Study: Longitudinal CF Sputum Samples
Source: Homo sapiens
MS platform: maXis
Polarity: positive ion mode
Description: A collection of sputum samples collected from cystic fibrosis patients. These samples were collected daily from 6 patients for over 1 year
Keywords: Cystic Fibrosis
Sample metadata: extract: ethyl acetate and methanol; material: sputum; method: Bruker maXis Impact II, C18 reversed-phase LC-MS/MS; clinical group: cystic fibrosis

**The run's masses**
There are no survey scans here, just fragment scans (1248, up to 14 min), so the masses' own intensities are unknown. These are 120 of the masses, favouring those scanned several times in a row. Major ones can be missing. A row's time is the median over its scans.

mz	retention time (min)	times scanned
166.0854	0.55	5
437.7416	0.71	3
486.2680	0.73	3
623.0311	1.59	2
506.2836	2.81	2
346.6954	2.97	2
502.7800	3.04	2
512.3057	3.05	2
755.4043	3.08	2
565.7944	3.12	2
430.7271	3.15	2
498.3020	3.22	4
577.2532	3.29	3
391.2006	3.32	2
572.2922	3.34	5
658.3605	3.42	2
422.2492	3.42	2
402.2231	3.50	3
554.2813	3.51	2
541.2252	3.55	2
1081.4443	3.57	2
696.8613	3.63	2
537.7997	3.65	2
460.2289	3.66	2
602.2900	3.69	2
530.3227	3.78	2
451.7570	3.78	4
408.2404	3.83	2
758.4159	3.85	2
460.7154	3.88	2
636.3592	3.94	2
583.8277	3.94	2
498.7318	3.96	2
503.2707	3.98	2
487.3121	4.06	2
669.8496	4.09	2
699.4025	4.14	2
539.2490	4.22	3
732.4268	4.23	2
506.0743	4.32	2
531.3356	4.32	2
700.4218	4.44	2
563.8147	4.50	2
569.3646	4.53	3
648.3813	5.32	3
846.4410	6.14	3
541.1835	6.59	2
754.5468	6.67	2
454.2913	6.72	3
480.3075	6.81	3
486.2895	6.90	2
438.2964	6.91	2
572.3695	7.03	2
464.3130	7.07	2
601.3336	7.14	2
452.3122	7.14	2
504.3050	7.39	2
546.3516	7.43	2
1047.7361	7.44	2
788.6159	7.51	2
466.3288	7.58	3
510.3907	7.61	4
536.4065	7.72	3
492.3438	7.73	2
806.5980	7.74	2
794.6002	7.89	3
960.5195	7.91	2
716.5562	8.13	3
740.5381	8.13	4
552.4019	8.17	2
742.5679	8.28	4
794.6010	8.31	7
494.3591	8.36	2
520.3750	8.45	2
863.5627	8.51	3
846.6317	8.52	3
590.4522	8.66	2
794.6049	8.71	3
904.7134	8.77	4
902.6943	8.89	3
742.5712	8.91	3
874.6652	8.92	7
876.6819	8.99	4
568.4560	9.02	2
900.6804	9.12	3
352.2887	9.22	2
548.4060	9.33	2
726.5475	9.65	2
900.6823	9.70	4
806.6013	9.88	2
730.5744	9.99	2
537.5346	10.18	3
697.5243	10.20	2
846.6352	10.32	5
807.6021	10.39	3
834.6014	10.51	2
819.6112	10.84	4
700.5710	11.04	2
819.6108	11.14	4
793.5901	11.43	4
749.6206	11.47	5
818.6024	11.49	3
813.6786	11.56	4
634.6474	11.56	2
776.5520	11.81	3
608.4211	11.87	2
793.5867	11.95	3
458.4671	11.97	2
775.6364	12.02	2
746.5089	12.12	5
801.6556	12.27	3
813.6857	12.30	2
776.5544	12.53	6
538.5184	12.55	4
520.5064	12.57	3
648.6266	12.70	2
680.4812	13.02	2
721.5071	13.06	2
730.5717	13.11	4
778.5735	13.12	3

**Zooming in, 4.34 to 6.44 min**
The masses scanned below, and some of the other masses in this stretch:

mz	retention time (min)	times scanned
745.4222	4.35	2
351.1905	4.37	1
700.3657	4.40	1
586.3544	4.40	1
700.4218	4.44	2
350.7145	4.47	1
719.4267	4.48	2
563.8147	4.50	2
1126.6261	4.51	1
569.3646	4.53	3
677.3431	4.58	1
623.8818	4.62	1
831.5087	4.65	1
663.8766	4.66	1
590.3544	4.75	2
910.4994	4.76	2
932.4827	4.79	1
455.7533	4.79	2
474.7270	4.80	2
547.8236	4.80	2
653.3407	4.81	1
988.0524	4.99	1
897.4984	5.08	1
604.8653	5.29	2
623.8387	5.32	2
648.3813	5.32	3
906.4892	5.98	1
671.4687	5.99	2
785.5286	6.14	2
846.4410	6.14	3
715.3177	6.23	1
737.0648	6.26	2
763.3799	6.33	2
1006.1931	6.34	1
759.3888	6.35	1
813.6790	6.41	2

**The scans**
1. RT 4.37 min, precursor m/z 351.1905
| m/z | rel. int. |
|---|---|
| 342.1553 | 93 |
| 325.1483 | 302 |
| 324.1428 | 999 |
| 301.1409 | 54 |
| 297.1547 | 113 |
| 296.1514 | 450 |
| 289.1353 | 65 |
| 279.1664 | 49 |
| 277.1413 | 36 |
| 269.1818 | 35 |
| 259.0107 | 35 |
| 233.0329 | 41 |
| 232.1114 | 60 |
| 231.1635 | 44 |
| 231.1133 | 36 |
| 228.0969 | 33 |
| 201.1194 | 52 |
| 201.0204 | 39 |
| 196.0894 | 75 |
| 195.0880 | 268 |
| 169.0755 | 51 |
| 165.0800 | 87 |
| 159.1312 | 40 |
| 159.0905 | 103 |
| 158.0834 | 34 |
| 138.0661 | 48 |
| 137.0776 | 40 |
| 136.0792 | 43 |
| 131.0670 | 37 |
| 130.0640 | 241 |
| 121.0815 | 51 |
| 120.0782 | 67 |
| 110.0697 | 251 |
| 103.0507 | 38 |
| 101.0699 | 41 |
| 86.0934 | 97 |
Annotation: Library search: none. No formula scored well. By mass alone: 159.0905 C10H11N2+, 130.0640 C9H8N+. Possible markers: 130.0640 (indole methylene).

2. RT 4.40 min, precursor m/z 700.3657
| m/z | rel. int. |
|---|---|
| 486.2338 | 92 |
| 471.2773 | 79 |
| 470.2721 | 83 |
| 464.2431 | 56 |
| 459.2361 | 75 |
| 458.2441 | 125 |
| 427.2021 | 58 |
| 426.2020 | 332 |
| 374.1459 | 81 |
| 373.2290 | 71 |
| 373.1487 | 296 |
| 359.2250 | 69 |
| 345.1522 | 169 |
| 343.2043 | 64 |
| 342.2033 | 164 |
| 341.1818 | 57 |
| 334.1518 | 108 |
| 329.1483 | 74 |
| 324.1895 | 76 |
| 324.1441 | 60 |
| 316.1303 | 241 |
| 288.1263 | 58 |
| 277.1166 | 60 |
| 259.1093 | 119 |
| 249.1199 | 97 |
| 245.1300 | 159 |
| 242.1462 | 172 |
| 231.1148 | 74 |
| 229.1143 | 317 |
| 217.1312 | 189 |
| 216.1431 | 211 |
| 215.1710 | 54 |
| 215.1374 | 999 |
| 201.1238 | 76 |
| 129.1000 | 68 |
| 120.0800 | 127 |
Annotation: Ion formula probably C34H50N7O9+. Another ion of the same compound would help confirm this.
Peak assignments:
- m/z 486.2338 C24H32N5O6+
- m/z 427.2021 C20H31N2O8+
- m/z 426.2020 C23H28N3O5+
- m/z 334.1518 C20H20N3O2+
- m/z 259.1093 C19H15O+
- m/z 245.1300 C19H17+
- m/z 242.1462 C9H18N6O2+•
- m/z 231.1148 C18H15+
- m/z 229.1143 C5H17N4O6+
- m/z 217.1312 C13H17N2O+
- m/z 215.1374 C10H19N2O3+
- m/z 120.0800 C8H10N+

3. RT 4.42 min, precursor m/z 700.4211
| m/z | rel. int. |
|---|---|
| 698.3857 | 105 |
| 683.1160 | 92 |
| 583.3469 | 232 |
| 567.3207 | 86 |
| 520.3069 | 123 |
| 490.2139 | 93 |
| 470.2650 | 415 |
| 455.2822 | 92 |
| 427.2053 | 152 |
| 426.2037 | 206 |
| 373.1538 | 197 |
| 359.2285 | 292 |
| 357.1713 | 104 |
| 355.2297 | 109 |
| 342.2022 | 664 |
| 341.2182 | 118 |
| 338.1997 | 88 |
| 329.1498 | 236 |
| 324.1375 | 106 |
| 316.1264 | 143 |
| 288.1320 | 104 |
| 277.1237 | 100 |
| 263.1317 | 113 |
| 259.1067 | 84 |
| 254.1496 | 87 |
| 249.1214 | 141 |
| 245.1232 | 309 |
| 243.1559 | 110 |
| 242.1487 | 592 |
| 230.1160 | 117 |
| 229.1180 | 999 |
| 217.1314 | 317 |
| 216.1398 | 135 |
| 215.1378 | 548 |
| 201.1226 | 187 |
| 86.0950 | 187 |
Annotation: Ion formula probably C32H58N7O10+.
Peak assignments:
- m/z 567.3207 C29H47N2O9+ (loss of C3H11N5O)
- m/z 490.2139 C19H32N5O10+
- m/z 470.2650 C19H40N3O10+
- m/z 427.2053 C20H31N2O8+
- m/z 338.1997 C12H28N5O6+
- m/z 288.1320 C15H18N3O3+
- m/z 277.1237 C8H17N6O5+
- m/z 259.1067 C14H15N2O3+
- m/z 249.1214 C13H17N2O3+
- m/z 245.1232 C9H17N4O4+
- m/z 242.1487 C11H20N3O3+
- m/z 230.1160 C14H16NO2+
- m/z 217.1314 C13H17N2O+
- m/z 215.1378 C10H19N2O3+
- m/z 201.1226 C9H17N2O3+
- m/z 86.0950 C5H12N+

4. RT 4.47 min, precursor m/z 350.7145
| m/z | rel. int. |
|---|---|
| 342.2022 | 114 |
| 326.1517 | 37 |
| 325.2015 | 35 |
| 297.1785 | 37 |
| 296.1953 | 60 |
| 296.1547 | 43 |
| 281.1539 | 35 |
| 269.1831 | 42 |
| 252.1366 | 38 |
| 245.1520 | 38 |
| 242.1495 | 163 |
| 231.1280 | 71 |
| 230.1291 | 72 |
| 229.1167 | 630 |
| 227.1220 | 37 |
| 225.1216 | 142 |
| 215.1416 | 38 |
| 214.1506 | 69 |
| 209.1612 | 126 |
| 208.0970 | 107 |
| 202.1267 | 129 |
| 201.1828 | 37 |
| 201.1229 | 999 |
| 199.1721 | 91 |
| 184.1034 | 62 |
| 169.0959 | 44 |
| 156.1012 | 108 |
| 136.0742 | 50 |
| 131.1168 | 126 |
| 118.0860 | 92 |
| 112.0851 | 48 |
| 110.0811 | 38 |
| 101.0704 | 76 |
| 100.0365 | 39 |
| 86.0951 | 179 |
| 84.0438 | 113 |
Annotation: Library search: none. No formula scored well. By mass alone: 118.0860 C5H12NO2+, 101.0704 C4H9N2O+, 86.0951 C5H12N+, 84.0438 C4H6NO+. Possible markers: 86.0951 (leucine or isoleucine immonium).

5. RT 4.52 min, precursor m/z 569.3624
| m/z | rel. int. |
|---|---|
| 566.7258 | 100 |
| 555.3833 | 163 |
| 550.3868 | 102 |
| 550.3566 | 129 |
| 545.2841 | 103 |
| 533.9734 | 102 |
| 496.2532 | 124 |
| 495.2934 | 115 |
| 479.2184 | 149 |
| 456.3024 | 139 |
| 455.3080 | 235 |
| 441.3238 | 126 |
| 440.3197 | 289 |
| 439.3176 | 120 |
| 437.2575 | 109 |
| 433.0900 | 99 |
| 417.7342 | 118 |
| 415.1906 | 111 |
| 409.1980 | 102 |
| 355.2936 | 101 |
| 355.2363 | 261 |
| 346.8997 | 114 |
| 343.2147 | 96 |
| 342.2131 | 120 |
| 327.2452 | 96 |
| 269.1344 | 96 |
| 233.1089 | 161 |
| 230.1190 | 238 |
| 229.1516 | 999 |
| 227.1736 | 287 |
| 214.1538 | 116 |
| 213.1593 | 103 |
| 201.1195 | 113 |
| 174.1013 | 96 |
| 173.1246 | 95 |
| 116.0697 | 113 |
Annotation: Ion formula probably C27H49N6O7+. A better scan would help confirm this.
Peak assignments:
- m/z 495.2934 C25H41N3O7+•
- m/z 456.3024 C23H42N3O6+ (loss of C4H7N3O)
- m/z 440.3197 C22H42N5O4+ (loss of C5H7NO3)
- m/z 437.2575 C21H35N5O5+•
- m/z 415.1906 C16H27N6O7+ (loss of C11H22)
- m/z 355.2936 C20H39N2O3+
- m/z 343.2147 C12H31N4O7+
- m/z 227.1736 C12H23N2O2+
- m/z 214.1538 C10H20N3O2+
- m/z 213.1593 C11H21N2O2+
- m/z 174.1013 C10H12N3+
- m/z 116.0697 C5H10NO2+

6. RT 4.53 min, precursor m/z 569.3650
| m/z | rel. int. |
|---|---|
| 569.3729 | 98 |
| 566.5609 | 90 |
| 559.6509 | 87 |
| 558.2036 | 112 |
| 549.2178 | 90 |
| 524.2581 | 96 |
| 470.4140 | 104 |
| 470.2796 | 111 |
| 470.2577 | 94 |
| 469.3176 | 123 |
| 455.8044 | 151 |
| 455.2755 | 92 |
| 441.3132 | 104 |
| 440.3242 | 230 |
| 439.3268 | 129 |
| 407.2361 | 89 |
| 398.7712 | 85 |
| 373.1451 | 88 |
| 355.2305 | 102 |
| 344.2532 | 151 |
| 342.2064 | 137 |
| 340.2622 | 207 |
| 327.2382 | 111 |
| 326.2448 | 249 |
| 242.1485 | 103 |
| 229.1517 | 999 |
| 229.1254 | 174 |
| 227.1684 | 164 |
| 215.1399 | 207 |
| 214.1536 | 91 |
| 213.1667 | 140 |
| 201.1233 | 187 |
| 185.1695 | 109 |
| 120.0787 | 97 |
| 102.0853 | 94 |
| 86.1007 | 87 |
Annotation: Ion formula probably C27H49N6O7+. A better scan would help confirm this.
Peak assignments:
- m/z 470.2796 C23H40N3O7+ (loss of C4H9N3)
- m/z 470.2577 C21H36N5O7+ (loss of C6H13N)
- m/z 439.3268 C23H43N4O4+ (loss of C4H6N2O3)
- m/z 407.2361 C19H31N6O4+ (loss of C8H18O3)
- m/z 373.1451 C13H21N6O7+ (loss of C14H28)
- m/z 355.2305 C17H31N4O4+
- m/z 344.2532 C17H34N3O4+
- m/z 340.2622 C23H34NO+
- m/z 327.2382 C16H31N4O3+
- m/z 326.2448 C22H32NO+
- m/z 242.1485 C11H20N3O3+
- m/z 215.1399 C13H17N3+•
- m/z 214.1536 C10H20N3O2+
- m/z 201.1233 C9H17N2O3+

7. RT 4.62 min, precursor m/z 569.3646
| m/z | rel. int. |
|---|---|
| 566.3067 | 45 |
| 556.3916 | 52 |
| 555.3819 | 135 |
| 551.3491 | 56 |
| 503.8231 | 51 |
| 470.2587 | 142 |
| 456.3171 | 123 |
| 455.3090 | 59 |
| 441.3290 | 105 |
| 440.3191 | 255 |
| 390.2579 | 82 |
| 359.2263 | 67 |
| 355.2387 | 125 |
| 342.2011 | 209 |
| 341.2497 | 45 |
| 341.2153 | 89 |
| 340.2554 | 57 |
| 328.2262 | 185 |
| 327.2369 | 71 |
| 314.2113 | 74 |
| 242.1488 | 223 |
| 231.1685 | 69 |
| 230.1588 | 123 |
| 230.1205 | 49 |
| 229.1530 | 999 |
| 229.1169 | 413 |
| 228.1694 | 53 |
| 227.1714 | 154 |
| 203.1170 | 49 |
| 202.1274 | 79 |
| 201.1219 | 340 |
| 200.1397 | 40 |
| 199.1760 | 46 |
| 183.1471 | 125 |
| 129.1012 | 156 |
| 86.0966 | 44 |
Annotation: Ion formula probably C27H49N6O7+. A better scan would help confirm this.
Peak assignments:
- m/z 551.3491 C27H47N6O6+ (loss of H2O)
- m/z 470.2587 C21H36N5O7+ (loss of C6H13N)
- m/z 456.3171 C22H42N5O5+ (loss of C5H7NO2)
- m/z 440.3191 C22H42N5O4+ (loss of C5H7NO3)
- m/z 390.2579 C18H36N3O6+ (loss of C9H13N3O)
- m/z 359.2263 C16H31N4O5+
- m/z 342.2011 C16H28N3O5+
- m/z 341.2497 C12H33N6O5+
- m/z 341.2153 C16H29N4O4+
- m/z 328.2262 C21H30NO2+
- m/z 327.2369 C16H31N4O3+
- m/z 314.2113 C20H28NO2+
- m/z 242.1488 C11H20N3O3+
- m/z 231.1685 C11H23N2O3+
- m/z 229.1530 C11H21N2O3+
- m/z 228.1694 C11H22N3O2+
- m/z 203.1170 C12H15N2O+
- m/z 201.1219 C9H17N2O3+
- m/z 183.1471 C10H19N2O+
- m/z 129.1012 C6H13N2O+
- m/z 86.0966 C5H12N+

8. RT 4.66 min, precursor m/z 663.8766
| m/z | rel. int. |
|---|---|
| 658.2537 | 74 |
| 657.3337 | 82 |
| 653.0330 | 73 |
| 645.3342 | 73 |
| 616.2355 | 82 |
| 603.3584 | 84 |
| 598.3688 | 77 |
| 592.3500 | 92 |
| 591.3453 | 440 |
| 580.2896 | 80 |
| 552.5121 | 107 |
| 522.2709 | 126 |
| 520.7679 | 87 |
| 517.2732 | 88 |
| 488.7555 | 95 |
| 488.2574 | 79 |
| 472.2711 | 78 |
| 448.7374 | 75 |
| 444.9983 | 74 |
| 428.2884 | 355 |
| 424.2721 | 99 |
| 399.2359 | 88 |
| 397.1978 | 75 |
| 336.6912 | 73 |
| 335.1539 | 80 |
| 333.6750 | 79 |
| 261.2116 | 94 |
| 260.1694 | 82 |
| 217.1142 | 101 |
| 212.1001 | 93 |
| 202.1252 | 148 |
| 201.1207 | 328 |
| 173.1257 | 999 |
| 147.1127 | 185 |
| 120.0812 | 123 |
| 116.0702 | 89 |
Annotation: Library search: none. No formula scored well. By mass alone: 120.0812 C8H10N+, 116.0702 C5H10NO2+.

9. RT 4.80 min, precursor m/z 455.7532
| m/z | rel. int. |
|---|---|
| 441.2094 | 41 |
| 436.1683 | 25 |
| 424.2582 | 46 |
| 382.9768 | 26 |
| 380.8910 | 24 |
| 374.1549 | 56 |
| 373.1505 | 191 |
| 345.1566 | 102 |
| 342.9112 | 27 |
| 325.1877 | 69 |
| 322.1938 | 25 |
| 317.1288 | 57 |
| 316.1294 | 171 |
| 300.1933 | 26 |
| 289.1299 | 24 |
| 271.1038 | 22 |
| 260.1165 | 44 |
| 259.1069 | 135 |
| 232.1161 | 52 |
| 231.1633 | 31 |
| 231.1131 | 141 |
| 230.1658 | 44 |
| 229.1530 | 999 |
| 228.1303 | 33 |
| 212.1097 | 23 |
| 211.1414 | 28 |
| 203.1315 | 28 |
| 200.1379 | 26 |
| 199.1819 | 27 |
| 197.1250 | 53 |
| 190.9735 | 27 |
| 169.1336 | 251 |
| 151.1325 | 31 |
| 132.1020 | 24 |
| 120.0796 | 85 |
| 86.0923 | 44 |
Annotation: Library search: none. No formula scored well. By mass alone: 169.1336 C9H17N2O+, 120.0796 C8H10N+.

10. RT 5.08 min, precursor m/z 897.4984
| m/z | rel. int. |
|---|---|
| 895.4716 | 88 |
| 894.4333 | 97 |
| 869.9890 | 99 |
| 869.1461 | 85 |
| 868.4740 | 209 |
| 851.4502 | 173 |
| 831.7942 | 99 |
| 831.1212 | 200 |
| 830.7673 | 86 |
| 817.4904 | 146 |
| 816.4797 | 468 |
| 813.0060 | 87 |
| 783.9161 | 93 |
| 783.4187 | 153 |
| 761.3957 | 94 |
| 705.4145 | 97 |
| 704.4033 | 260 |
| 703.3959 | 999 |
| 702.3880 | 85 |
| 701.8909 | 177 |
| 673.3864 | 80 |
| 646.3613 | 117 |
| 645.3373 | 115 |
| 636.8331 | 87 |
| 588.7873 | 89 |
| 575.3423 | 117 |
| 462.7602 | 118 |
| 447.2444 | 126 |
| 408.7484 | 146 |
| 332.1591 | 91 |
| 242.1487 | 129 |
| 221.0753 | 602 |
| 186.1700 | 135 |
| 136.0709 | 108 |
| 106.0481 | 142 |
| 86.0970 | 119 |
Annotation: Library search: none. No formula scored well. Neutral losses: C2H6O to 851.4502. By mass alone: 106.0481 C3H8NO3+, 86.0970 C5H12N+.

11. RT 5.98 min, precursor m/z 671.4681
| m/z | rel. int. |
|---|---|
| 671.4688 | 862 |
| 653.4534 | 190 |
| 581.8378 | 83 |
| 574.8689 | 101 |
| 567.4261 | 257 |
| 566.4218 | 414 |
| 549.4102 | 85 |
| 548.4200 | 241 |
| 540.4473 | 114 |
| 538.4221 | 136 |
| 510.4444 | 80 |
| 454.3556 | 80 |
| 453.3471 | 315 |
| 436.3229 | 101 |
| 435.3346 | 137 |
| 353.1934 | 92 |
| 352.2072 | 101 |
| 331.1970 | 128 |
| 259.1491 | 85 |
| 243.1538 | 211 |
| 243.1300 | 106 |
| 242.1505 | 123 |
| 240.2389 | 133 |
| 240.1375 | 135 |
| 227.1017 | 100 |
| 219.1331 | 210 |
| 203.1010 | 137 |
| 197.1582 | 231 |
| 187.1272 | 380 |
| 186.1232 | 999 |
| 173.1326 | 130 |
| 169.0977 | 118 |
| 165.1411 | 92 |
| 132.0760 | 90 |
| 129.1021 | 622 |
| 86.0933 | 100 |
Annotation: Likely formula C33H62N6O8 ([M+H]+, ion C33H63N6O8+). A better scan would help confirm this.
Peak assignments:
- m/z 671.4688 precursor
- m/z 653.4534 C33H61N6O7+ (loss of H2O)
- m/z 567.4261 C27H59N4O8+ (loss of C6H4N2)
- m/z 566.4218 C30H56N5O5+ (loss of C3H7NO3)
- m/z 548.4200 C28H58N3O7+ (loss of C5H5N3O)
- m/z 454.3556 C20H48N5O6+
- m/z 453.3471 C22H49N2O7+
- m/z 435.3346 C26H45NO4+•
- m/z 259.1491 C9H19N6O3+
- m/z 243.1538 C9H19N6O2+
- m/z 243.1300 C6H19N4O6+
- m/z 240.1375 C16H18NO+
- m/z 203.1010 C8H15N2O4+
- m/z 186.1232 C8H16N3O2+
- m/z 173.1326 C13H17+
- m/z 132.0760 C4H10N3O2+
- m/z 129.1021 C6H13N2O+

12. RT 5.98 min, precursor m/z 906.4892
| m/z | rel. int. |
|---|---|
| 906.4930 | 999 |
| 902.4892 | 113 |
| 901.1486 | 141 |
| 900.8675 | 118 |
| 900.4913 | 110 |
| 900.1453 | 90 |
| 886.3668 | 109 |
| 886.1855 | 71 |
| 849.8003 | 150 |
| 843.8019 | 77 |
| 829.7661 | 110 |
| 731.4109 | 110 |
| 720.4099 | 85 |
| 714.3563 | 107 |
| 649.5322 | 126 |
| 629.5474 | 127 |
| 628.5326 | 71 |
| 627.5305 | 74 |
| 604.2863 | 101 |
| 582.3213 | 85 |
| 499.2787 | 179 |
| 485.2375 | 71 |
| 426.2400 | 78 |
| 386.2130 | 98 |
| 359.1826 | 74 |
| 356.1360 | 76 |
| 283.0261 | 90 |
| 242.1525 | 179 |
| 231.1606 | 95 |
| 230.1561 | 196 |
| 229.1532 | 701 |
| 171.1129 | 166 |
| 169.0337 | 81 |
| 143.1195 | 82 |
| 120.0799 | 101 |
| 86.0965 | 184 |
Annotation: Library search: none. No formula scored well. By mass alone: 120.0799 C8H10N+, 86.0965 C5H12N+. Possible markers: 86.0965 (leucine or isoleucine immonium).

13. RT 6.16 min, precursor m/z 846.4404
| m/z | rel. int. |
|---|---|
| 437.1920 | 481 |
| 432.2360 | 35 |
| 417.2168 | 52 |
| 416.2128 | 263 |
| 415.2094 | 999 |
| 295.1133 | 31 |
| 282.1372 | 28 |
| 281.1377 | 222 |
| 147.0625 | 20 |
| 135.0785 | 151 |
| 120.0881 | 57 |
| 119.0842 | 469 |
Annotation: Ion formula probably C48H64NO12+. Another ion of the same compound would help confirm this.
Peak assignments:
- m/z 437.1920 C26H29O6+
- m/z 415.2094 C24H31O6+
- m/z 281.1377 C15H21O5+
- m/z 135.0785 C9H11O+
- m/z 119.0842 C9H11+

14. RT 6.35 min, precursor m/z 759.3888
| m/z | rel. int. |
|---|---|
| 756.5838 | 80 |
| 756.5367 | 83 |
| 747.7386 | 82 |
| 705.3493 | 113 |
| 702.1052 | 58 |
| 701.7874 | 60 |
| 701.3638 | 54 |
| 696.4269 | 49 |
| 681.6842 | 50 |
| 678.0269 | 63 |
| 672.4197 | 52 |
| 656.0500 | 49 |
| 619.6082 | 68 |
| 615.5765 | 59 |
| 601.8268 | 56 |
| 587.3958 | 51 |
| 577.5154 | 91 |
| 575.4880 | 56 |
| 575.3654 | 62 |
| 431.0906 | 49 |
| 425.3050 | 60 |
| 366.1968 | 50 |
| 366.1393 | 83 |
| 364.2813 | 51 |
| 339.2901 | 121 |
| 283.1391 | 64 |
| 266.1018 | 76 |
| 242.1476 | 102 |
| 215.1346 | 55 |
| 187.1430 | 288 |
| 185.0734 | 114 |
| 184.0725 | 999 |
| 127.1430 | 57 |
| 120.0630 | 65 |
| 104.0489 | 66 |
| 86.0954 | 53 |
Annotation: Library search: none. No formula scored well. By mass alone: 104.0489 C7H6N+, 86.0954 C5H12N+.

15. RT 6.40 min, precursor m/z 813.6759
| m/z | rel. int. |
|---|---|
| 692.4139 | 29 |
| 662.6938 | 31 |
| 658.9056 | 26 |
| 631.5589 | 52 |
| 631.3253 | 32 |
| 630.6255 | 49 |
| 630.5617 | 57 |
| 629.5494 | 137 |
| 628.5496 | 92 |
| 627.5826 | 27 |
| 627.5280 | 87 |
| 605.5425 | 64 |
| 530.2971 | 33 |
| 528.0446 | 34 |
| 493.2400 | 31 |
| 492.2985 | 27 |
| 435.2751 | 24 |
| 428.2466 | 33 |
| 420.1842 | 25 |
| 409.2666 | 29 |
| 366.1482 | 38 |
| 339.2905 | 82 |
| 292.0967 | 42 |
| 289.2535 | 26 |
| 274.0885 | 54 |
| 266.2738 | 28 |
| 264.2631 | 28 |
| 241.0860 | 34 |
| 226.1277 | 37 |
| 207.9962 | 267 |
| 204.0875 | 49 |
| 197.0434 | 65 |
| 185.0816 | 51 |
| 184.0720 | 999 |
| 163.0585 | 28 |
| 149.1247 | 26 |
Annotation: The ion is C47H94N2O6P+. A better scan would help confirm this.

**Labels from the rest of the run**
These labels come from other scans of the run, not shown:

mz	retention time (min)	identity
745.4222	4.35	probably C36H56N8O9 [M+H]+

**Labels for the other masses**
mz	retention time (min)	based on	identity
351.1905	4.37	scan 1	unknown
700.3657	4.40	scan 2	tentatively C34H50N7O9+
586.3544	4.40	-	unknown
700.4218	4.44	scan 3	tentatively C32H58N7O10+
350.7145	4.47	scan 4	unknown
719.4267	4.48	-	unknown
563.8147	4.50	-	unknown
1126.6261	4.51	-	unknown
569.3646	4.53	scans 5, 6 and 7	tentatively C27H49N6O7+
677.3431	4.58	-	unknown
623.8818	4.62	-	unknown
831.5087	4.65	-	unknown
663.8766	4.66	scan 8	unknown
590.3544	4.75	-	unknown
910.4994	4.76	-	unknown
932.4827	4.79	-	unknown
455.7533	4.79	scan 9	unknown
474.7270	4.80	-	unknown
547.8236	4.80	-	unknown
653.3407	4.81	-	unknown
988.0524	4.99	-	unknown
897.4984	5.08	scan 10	unknown
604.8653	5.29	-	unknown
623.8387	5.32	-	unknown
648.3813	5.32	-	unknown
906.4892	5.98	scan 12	unknown
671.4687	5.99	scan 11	probably C33H62N6O8 [M+H]+
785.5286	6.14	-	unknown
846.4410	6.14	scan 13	tentatively C48H64NO12+
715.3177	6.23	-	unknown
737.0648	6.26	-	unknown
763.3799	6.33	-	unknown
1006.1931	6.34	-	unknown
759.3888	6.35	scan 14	unknown
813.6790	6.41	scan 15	probably C47H94N2O6P+